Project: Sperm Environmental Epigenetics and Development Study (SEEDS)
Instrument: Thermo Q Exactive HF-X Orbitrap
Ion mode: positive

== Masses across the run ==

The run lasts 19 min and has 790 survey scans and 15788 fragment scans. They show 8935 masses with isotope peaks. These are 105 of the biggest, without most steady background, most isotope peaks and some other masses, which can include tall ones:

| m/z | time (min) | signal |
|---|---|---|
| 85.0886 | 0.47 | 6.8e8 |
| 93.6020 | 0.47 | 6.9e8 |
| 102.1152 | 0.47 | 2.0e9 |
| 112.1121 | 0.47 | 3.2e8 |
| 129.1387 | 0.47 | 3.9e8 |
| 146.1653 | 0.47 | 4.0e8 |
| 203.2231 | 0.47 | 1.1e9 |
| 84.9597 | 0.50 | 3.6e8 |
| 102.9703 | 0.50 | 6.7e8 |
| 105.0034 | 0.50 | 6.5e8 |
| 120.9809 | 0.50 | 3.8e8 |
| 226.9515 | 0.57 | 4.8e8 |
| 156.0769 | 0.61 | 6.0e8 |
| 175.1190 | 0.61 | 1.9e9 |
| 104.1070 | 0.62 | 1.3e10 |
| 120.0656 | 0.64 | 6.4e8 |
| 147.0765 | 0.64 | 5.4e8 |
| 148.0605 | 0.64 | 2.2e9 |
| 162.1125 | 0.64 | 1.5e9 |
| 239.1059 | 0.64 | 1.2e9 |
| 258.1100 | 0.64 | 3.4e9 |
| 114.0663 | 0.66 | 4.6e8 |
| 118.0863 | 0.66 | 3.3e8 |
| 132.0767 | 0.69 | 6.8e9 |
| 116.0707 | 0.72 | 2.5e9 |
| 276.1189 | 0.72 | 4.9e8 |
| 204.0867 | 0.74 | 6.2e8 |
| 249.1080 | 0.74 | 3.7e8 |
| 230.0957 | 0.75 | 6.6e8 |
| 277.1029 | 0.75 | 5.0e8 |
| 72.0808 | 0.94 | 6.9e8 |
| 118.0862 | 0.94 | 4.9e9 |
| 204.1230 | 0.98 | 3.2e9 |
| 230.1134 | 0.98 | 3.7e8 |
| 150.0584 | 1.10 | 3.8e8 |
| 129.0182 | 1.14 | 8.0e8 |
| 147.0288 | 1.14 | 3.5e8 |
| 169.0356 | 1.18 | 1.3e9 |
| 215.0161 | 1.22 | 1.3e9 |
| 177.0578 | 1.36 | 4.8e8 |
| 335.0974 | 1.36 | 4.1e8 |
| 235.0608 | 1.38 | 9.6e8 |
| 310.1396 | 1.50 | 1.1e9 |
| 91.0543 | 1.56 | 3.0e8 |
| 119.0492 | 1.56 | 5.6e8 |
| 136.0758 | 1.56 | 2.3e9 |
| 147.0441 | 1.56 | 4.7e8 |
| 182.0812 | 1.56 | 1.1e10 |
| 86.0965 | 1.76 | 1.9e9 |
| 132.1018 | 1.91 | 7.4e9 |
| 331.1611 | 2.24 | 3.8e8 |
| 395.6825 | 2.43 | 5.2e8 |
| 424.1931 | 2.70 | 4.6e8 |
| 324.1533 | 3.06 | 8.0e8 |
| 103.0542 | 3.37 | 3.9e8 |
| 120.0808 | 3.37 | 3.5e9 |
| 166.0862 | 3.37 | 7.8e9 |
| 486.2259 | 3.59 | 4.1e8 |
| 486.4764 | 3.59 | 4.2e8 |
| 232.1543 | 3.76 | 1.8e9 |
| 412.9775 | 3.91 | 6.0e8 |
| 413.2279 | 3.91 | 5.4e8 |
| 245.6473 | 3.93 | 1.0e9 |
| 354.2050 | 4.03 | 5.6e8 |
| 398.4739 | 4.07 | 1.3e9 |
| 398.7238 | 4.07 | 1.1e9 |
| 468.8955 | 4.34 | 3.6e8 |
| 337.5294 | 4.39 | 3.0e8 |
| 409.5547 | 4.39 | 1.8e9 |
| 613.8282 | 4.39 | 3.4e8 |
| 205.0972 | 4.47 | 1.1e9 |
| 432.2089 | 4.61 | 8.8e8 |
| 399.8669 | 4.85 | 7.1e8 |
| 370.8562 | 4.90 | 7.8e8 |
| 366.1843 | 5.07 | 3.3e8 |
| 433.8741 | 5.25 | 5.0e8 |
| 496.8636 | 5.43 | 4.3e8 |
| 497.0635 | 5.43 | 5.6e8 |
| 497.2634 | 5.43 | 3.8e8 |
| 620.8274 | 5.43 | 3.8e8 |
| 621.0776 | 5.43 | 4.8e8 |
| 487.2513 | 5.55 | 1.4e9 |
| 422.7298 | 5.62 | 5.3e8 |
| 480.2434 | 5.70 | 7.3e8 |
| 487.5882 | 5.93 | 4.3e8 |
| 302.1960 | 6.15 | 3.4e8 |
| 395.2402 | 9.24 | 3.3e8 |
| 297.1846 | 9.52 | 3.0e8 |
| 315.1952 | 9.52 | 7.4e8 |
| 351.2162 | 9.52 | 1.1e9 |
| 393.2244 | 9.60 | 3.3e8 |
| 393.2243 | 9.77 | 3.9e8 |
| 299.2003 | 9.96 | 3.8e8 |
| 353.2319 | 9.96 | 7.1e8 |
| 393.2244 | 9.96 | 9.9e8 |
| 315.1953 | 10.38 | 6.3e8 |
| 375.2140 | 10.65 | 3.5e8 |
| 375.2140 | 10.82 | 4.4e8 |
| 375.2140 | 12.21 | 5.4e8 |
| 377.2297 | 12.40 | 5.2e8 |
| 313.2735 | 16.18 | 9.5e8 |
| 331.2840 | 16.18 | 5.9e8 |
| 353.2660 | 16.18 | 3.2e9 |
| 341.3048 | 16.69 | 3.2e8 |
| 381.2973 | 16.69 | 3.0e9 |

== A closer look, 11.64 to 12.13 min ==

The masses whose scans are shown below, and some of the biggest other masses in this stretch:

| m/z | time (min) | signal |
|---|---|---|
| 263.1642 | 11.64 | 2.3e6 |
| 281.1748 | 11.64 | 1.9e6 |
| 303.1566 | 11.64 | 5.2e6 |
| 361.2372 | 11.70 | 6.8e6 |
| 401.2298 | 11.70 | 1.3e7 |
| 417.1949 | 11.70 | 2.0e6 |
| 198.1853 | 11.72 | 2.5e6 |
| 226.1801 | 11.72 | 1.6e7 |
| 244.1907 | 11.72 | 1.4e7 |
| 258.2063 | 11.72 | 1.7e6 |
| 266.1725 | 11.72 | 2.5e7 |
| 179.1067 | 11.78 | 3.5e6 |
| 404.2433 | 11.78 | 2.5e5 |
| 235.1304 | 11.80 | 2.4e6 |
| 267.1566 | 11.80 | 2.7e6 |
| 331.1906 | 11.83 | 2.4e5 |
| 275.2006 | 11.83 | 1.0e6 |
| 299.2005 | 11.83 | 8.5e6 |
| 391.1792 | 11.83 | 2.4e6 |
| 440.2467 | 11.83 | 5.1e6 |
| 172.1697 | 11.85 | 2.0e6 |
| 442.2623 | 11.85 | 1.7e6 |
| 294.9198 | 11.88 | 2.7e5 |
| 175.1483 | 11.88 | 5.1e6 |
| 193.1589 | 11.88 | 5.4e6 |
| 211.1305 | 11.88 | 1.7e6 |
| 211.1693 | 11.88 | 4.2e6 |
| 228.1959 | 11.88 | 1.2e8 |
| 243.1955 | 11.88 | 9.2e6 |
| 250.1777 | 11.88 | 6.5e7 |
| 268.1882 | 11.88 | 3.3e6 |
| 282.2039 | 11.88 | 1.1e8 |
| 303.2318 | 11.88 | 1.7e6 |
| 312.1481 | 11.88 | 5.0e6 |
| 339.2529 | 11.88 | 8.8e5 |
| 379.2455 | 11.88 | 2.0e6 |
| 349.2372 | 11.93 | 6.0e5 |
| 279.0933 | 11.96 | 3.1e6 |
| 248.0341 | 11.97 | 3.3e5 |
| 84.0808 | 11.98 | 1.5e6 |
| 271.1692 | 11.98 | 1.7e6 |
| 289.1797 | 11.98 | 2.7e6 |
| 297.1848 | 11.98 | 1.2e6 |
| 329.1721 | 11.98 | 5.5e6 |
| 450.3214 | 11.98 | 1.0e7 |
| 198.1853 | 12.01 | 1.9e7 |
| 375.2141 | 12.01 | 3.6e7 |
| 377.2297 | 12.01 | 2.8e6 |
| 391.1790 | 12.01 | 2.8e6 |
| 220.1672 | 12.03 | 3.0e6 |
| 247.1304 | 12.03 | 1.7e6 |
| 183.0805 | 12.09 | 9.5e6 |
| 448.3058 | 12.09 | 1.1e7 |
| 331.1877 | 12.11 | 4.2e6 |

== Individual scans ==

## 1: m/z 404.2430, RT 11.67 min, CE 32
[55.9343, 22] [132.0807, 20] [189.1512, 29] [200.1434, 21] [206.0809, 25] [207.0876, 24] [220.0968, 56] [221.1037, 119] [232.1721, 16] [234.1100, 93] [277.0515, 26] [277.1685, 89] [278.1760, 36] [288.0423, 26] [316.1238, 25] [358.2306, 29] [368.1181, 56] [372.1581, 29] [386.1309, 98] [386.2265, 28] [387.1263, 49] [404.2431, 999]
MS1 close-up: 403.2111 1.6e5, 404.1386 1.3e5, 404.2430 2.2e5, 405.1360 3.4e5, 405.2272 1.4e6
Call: Tentative composition C23H34NO5+. This ion alone may not settle the call. The spectrum may be mixed.

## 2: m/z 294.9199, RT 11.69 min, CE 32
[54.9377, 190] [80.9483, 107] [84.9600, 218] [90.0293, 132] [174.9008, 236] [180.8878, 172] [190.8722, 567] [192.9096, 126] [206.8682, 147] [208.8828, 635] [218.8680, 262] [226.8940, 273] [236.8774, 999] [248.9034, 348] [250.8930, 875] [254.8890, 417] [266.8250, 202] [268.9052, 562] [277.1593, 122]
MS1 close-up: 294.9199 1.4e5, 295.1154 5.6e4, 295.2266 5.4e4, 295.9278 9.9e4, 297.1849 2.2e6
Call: Likely inorganic or metal-containing ion. The spectrum may be mixed.

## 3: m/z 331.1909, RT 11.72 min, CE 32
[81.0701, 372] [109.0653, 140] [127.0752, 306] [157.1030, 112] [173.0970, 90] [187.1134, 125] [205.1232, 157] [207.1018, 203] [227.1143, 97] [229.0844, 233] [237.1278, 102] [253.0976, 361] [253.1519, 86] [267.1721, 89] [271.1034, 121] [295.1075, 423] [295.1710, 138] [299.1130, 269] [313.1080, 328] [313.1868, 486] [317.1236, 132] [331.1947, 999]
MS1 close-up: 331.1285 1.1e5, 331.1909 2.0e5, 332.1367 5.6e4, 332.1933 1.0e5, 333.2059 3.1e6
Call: Neutral losses: 2 H2O to 295.1710. Fragments with one fitting formula: 127.0752 C7H11O2+, 109.0653 C7H9O+, 81.0701 C6H9+.

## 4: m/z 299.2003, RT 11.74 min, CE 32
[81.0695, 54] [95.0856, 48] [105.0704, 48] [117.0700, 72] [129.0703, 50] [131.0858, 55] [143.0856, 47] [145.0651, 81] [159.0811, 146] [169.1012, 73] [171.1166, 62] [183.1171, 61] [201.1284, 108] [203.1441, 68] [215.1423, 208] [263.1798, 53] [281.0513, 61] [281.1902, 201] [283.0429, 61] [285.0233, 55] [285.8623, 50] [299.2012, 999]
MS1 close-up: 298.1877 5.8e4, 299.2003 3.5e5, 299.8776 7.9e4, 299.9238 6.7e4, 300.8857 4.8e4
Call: Ion formula C20H27O2+; adduct and structure open.
Chance of each structure for C20H28O3 [M+H-H2O]+:
  0.21 15-deoxy-PGJ2, CCCCCC=CC=C1C(=O)C=CC1CC=CCCCC(=O)O
  0.04 15-deoxy-Delta(12,14)-prostaglandin A2, CCCCCC=CC=C1C=CC(=O)C1CC=CCCCC(=O)O
  0.75 something else
Peak formulas, by exact mass:
  299.2012: C20H27O2+ precursor
  281.1902: C20H25O+ (loss of H2O)
  263.1798: C20H23+ (loss of 2 H2O)
  215.1423: C15H19O+ (loss of C5H8O)
  203.1441: C14H19O+ (loss of C6H8O)
  201.1284: C14H17O+ (loss of C6H10O)
  183.1171: C14H15+ (loss of C6H12O2)
  171.1166: C13H15+ (loss of C7H12O2)
  169.1012: C13H13+ (loss of C7H14O2)
  159.0811: C11H11O+ (loss of C9H16O)
  145.0651: C10H9O+ (loss of C10H18O)
  143.0856: C11H11+ (loss of C9H16O2)
  131.0858: C10H11+ (loss of C10H16O2)
  129.0703: C10H9+ (loss of C10H18O2)
  117.0700: C9H9+ (loss of C11H18O2)
  105.0704: C8H9+ (loss of C12H18O2)
  95.0856: C7H11+
  81.0695: C6H9+

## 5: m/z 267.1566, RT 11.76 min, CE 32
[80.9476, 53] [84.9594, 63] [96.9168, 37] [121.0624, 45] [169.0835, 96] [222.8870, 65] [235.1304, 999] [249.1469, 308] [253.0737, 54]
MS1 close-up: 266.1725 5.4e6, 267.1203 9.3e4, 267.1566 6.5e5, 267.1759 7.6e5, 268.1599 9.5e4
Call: Candidate ion formulas, none certain: C13H24NaO4+, score 0.51. Top candidate: [M+Na]+ of C13H24O4. Assuming C13H24NaO4+: fragment formulas: 249.1469 C13H22NaO3+, 235.1304 C12H20NaO3+, 169.0835 C7H14NaO3+, 121.0624 C6H10NaO+. Neutral losses: H2O to 249.1469, CH4O to 235.1304. The spectrum may be mixed.

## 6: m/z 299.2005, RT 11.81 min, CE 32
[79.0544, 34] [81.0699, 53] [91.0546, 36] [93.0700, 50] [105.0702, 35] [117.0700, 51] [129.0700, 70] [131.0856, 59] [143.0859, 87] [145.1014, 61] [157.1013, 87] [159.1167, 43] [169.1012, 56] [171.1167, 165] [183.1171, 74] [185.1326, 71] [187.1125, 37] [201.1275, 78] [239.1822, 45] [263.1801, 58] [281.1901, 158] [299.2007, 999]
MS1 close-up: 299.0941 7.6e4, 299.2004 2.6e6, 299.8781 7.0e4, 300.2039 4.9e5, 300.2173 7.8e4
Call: Ion formula C20H27O2+; adduct and structure open.
Peak formulas, by exact mass:
  299.2007: C20H27O2+ precursor
  281.1901: C20H25O+ (loss of H2O)
  263.1801: C20H23+ (loss of 2 H2O)
  201.1275: C14H17O+ (loss of C6H10O)
  187.1125: C13H15O+ (loss of C7H12O)
  185.1326: C14H17+ (loss of C6H10O2)
  183.1171: C14H15+ (loss of C6H12O2)
  171.1167: C13H15+ (loss of C7H12O2)
  169.1012: C13H13+ (loss of C7H14O2)
  159.1167: C12H15+ (loss of C8H12O2)
  157.1013: C12H13+ (loss of C8H14O2)
  145.1014: C11H13+ (loss of C9H14O2)
  143.0859: C11H11+ (loss of C9H16O2)
  131.0856: C10H11+ (loss of C10H16O2)
  129.0700: C10H9+ (loss of C10H18O2)
  117.0700: C9H9+ (loss of C11H18O2)
  105.0702: C8H9+ (loss of C12H18O2)
  93.0700: C7H9+
  91.0546: C7H7+
  81.0699: C6H9+
  79.0544: C6H7+

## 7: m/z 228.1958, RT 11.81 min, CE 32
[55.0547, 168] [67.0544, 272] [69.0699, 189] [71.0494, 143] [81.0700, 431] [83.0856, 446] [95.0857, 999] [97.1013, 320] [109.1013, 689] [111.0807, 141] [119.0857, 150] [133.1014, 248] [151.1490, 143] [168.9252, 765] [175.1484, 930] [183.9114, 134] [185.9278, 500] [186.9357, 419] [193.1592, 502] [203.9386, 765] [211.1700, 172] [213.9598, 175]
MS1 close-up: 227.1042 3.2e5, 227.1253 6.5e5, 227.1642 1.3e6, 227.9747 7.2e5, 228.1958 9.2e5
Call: Ion formula C13H26NO2+; adduct and structure open.
Peak formulas, by exact mass:
  211.1700: C13H23O2+ (loss of NH3)
  193.1592: C13H21O+ (loss of H2O + NH3)
  175.1484: C13H19+ (loss of 2 H2O + NH3)
  151.1490: C11H19+ (loss of C2H7NO2)
  133.1014: C10H13+
  119.0857: C9H11+
  111.0807: C7H11O+ (loss of C6H15NO)
  109.1013: C8H13+ (loss of C5H13NO2)
  97.1013: C7H13+ (loss of C6H13NO2)
  95.0857: C7H11+ (loss of C6H15NO2)
  83.0856: C6H11+ (loss of C7H15NO2)
  81.0700: C6H9+ (loss of C7H17NO2)
  71.0494: C4H7O+ (loss of C9H19NO)
  69.0699: C5H9+ (loss of C8H17NO2)
  67.0544: C5H7+ (loss of C8H19NO2)
  55.0547: C4H7+ (loss of C9H19NO2)

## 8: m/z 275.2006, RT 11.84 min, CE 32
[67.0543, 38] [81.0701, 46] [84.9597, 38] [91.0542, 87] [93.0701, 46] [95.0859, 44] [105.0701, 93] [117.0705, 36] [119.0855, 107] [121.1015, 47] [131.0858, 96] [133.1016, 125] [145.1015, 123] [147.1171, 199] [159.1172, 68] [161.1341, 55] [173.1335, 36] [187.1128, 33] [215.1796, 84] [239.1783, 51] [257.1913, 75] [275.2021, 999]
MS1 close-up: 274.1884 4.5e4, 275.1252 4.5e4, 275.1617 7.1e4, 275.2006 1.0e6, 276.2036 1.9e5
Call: Ion formula C18H27O2+; adduct and structure open.
Peak formulas, by exact mass:
  275.2021: C18H27O2+ precursor
  215.1796: C16H23+ (loss of C2H4O2)
  187.1128: C13H15O+ (loss of C5H12O)
  173.1335: C13H17+ (loss of C5H10O2)
  159.1172: C12H15+ (loss of C6H12O2)
  147.1171: C11H15+ (loss of C7H12O2)
  145.1015: C11H13+ (loss of C7H14O2)
  133.1016: C10H13+ (loss of C8H14O2)
  131.0858: C10H11+ (loss of C8H16O2)
  121.1015: C9H13+ (loss of C9H14O2)
  119.0855: C9H11+ (loss of C9H16O2)
  117.0705: C9H9+ (loss of C9H18O2)
  105.0701: C8H9+ (loss of C10H18O2)
  95.0859: C7H11+ (loss of C11H16O2)
  93.0701: C7H9+ (loss of C11H18O2)
  91.0542: C7H7+ (loss of C11H20O2)
  81.0701: C6H9+ (loss of C12H18O2)
  67.0543: C5H7+

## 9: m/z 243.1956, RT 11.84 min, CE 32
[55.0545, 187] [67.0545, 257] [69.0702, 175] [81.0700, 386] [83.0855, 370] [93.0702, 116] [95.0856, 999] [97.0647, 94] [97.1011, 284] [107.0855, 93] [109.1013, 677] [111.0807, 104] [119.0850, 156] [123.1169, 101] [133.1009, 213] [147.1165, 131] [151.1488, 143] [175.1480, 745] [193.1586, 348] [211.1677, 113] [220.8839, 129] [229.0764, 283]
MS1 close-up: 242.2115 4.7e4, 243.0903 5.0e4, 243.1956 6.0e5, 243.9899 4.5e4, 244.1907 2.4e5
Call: Ion formula C14H27O3+; adduct and structure open.
Peak formulas, by exact mass:
  193.1586: C13H21O+
  175.1480: C13H19+
  151.1488: C11H19+ (loss of C3H8O3)
  147.1165: C11H15+
  133.1009: C10H13+
  123.1169: C9H15+ (loss of C5H12O3)
  119.0850: C9H11+
  111.0807: C7H11O+ (loss of C7H16O2)
  109.1013: C8H13+ (loss of C6H14O3)
  107.0855: C8H11+
  97.1011: C7H13+ (loss of C7H14O3)
  97.0647: C6H9O+ (loss of C8H18O2)
  95.0856: C7H11+ (loss of C7H16O3)
  93.0702: C7H9+
  83.0855: C6H11+ (loss of C8H16O3)
  81.0700: C6H9+ (loss of C8H18O3)
  69.0702: C5H9+ (loss of C9H18O3)
  67.0545: C5H7+ (loss of C9H20O3)
  55.0545: C4H7+ (loss of C10H20O3)

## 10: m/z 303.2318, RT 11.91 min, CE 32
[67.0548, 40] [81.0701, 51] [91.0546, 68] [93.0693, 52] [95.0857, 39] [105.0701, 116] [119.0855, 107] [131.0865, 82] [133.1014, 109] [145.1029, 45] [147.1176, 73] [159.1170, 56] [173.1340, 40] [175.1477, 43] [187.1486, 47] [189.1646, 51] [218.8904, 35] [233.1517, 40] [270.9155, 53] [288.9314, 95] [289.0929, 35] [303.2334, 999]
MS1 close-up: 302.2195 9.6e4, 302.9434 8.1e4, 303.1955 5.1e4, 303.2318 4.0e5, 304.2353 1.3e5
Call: Ion formula C20H31O2+; adduct and structure open.
Peak formulas, by exact mass:
  303.2334: C20H31O2+ precursor
  189.1646: C14H21+ (loss of C6H10O2)
  187.1486: C14H19+ (loss of C6H12O2)
  175.1477: C13H19+ (loss of C7H12O2)
  159.1170: C12H15+ (loss of C8H16O2)
  147.1176: C11H15+ (loss of C9H16O2)
  133.1014: C10H13+ (loss of C10H18O2)
  131.0865: C10H11+ (loss of C10H20O2)
  119.0855: C9H11+ (loss of C11H20O2)
  105.0701: C8H9+ (loss of C12H22O2)
  95.0857: C7H11+
  93.0693: C7H9+
  91.0546: C7H7+
  81.0701: C6H9+
  67.0548: C5H7+

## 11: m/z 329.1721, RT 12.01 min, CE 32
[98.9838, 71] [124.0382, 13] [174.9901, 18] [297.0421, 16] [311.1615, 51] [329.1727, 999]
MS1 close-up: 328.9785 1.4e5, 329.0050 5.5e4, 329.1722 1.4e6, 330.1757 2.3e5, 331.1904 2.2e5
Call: Tentative composition C18H26NaO4+. This scan alone may not settle the call.
Peak formulas, by exact mass:
  329.1727: C18H26NaO4+ precursor
  311.1615: C18H24NaO3+ (loss of H2O)

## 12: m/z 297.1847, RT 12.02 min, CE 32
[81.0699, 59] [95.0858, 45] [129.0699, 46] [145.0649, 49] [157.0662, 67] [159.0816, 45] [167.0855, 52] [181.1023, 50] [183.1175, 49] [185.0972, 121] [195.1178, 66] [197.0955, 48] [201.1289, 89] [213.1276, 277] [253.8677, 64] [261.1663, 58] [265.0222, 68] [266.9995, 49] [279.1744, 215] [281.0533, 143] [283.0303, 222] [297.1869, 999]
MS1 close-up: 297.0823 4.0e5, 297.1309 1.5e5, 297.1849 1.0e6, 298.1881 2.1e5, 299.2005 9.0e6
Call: Ion formula C20H25O2+; adduct and structure open. This scan alone may not settle the call.
Chance of each structure for C20H26O3 [M+H-H2O]+:
  0.11 CCCCCC=CC=C1C(=O)C=CC1CC=CCC=CC(=O)O
  0.89 something else
Peak formulas, by exact mass:
  297.1869: C20H25O2+ precursor
  279.1744: C20H23O+ (loss of H2O)
  213.1276: C15H17O+ (loss of C5H8O)
  197.0955: C14H13O+ (loss of C6H12O)
  195.1178: C15H15+ (loss of C5H10O2)
  185.0972: C13H13O+ (loss of C7H12O)
  183.1175: C14H15+ (loss of C6H10O2)
  181.1023: C14H13+ (loss of C6H12O2)
  167.0855: C13H11+ (loss of C7H14O2)
  145.0649: C10H9O+ (loss of C10H16O)
  129.0699: C10H9+ (loss of C10H16O2)
  95.0858: C7H11+
  81.0699: C6H9+

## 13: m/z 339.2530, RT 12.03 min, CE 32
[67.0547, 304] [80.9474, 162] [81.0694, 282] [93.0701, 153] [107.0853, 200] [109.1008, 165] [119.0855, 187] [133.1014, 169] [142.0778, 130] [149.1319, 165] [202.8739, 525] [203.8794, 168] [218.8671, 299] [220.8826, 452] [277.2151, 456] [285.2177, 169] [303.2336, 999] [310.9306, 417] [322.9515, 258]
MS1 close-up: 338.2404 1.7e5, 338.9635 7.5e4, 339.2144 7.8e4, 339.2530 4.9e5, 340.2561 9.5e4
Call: Tentative composition C20H35O4+.

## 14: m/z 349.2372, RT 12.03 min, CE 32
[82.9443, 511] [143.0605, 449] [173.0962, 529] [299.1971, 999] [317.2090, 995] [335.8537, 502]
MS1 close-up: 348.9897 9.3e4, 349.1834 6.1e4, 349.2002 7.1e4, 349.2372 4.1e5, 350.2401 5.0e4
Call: Ion formula C21H33O4+; adduct and structure open. This scan alone may not settle the call.

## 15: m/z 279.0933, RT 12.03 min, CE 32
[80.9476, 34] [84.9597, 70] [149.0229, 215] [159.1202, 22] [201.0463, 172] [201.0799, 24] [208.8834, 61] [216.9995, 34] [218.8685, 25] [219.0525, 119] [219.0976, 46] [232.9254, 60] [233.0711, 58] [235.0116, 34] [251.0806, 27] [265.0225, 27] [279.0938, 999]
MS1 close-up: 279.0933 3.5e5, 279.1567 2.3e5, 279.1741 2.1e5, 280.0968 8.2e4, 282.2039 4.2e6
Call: Ion formula C18H16OP+; adduct and structure open. The spectrum may be mixed.

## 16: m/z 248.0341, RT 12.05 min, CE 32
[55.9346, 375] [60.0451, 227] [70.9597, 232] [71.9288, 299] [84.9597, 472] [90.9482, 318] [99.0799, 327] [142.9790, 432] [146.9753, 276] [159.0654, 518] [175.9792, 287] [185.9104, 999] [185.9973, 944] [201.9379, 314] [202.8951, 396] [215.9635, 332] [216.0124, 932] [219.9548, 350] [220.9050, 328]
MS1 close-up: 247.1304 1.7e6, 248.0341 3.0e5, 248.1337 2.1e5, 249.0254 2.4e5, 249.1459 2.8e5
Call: Likely inorganic or metal-containing ion. The spectrum may be mixed.

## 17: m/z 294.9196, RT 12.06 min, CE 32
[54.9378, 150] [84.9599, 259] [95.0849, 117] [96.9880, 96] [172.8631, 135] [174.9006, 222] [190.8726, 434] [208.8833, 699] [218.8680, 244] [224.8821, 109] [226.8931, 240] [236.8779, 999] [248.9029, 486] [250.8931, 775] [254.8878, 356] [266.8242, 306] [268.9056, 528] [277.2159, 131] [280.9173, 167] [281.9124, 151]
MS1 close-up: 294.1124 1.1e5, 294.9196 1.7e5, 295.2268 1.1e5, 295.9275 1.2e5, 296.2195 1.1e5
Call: Likely inorganic or metal-containing ion. The spectrum may be mixed.

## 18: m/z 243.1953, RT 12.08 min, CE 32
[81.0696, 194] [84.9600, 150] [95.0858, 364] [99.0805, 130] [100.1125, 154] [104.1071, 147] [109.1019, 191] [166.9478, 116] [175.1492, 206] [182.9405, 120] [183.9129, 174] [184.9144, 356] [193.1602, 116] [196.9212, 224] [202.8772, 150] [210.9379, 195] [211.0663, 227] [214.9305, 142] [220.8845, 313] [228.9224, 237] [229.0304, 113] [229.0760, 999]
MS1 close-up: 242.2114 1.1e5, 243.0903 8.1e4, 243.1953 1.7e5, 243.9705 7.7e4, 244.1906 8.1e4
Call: Ion formula C14H27O3+; adduct and structure open. This scan alone may not settle the call. Much of the strong signal is not assigned to this ion. The spectrum may be mixed.

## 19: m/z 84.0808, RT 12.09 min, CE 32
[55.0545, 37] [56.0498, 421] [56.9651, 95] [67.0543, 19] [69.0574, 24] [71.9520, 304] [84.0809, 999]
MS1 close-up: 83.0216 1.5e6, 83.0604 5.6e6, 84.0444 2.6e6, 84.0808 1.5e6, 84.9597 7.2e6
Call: Ion formula C5H10N+; adduct and structure open.
Chance of each structure:
  0.18 Prolinol, OCC1CCCN1 as [M+H-H2O]+
  0.10 piperidin-3-ol, OC1CCCNC1 as [M+H-H2O]+
  0.05 Tetrahydropyridine, C1=CNCCC1 as [M+H]+
  0.67 something else
Peak formulas, by exact mass:
  84.0809: C5H10N+ precursor
  67.0543: C5H7+ (loss of NH3)
  56.0498: C3H6N+ (loss of C2H4)
  55.0545: C4H7+ (loss of CH3N)

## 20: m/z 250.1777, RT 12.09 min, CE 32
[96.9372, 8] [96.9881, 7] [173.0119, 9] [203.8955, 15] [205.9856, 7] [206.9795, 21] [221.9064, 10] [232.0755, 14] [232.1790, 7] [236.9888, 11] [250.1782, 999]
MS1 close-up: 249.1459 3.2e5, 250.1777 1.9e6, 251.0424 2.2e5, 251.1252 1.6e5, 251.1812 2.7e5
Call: Ion formula C13H25NNaO2+; adduct and structure open. This ion alone may not settle the call.

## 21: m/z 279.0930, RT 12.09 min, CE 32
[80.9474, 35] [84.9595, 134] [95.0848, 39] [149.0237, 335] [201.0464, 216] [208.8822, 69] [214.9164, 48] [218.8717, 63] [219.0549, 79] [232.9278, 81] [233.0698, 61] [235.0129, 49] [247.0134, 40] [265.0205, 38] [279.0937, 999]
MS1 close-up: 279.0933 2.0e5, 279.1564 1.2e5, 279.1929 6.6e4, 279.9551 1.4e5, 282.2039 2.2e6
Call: Ion formula C18H16OP+; adduct and structure open. The spectrum may be mixed.

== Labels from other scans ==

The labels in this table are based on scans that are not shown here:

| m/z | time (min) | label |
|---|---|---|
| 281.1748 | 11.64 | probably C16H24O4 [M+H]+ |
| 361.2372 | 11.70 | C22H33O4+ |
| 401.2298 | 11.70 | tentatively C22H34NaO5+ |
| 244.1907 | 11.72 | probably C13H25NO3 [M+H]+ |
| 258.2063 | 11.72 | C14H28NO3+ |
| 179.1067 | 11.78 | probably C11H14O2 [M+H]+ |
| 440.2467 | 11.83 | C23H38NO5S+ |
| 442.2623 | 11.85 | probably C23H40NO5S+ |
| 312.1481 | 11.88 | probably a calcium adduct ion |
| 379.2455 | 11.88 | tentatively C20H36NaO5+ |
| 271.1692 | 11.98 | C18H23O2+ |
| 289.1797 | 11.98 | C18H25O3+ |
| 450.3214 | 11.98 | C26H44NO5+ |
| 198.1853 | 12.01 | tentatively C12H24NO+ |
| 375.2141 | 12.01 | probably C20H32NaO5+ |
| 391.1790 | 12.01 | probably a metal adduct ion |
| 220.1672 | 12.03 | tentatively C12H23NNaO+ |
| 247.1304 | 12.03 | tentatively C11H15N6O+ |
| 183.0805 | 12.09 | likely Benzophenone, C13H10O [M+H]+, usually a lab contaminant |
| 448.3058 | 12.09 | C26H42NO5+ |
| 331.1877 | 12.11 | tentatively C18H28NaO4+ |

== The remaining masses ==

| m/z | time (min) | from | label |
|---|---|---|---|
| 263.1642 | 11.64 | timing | probably [M+H-H2O]+ of the molecule that gives 281.1748 (C16H24O4) |
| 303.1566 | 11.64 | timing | probably [M+Na]+ of the molecule that gives 281.1748 (C16H24O4) |
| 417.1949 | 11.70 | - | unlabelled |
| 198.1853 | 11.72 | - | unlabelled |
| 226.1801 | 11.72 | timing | probably [M+H-H2O]+ of the molecule that gives 244.1907 (C13H25NO3) |
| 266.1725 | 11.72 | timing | probably [M+Na]+ of the molecule that gives 244.1907 (C13H25NO3) |
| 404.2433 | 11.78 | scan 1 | tentatively C23H34NO5+ (the spectrum may be mixed) |
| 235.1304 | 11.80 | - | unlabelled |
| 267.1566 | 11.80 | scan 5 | unlabelled |
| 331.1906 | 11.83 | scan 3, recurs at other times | unlabelled (perhaps background, or a peak's tail) |
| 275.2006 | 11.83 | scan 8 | C18H27O2+ |
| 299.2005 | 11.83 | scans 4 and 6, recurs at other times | C20H27O2+ (perhaps background, or a peak's tail) |
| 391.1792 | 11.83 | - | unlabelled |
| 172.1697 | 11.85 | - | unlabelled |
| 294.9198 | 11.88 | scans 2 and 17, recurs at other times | probably an inorganic or metal-containing ion (perhaps background, or a peak's tail) |
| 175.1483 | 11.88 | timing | probably [M+H-2H2O]+ of the molecule that gives 228.1959 (C13H22O2) |
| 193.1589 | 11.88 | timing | probably [M+H-H2O]+ of the molecule that gives 228.1959 (C13H22O2) |
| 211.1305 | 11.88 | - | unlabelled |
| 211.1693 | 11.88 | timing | probably [M+H]+ of the molecule that gives 228.1959 (C13H22O2) |
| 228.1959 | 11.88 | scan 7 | C13H26NO2+, which with 211.1693, 193.1589 and 175.1483 fits [M+NH4]+ of C13H22O2 |
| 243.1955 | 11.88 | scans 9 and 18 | C14H27O3+ |
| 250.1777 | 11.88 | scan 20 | probably C13H25NNaO2+ |
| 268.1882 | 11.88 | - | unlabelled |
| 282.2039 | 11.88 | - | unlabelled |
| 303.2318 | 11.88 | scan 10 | C20H31O2+ |
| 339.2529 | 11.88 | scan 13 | tentatively C20H35O4+ |
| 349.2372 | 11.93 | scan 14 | probably C21H33O4+ |
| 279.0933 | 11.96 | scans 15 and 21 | probably C18H16OP+ (the spectrum may be mixed) |
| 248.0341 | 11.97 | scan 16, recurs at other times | probably an inorganic or metal-containing ion (perhaps background, or a peak's tail) |
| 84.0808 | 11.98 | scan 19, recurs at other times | C5H10N+ (perhaps background, or a peak's tail) |
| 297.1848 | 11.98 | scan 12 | probably C20H25O2+ |
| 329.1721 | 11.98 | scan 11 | tentatively C18H26NaO4+ |
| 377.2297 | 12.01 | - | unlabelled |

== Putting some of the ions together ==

- At 11.64 min, 3 masses probably come from one molecule, C16H24O4: 281.1748 [M+H]+, 303.1566 [M+Na]+ and 263.1642 [M+H-H2O]+.
- At 11.72 min, 3 masses probably come from one molecule, C13H25NO3: 244.1907 [M+H]+, 266.1725 [M+Na]+ and 226.1801 [M+H-H2O]+.
- At 11.88 min, 4 masses probably come from one molecule, C13H22O2: 228.1959 [M+NH4]+, 211.1693 [M+H]+, 193.1589 [M+H-H2O]+ and 175.1483 [M+H-2H2O]+.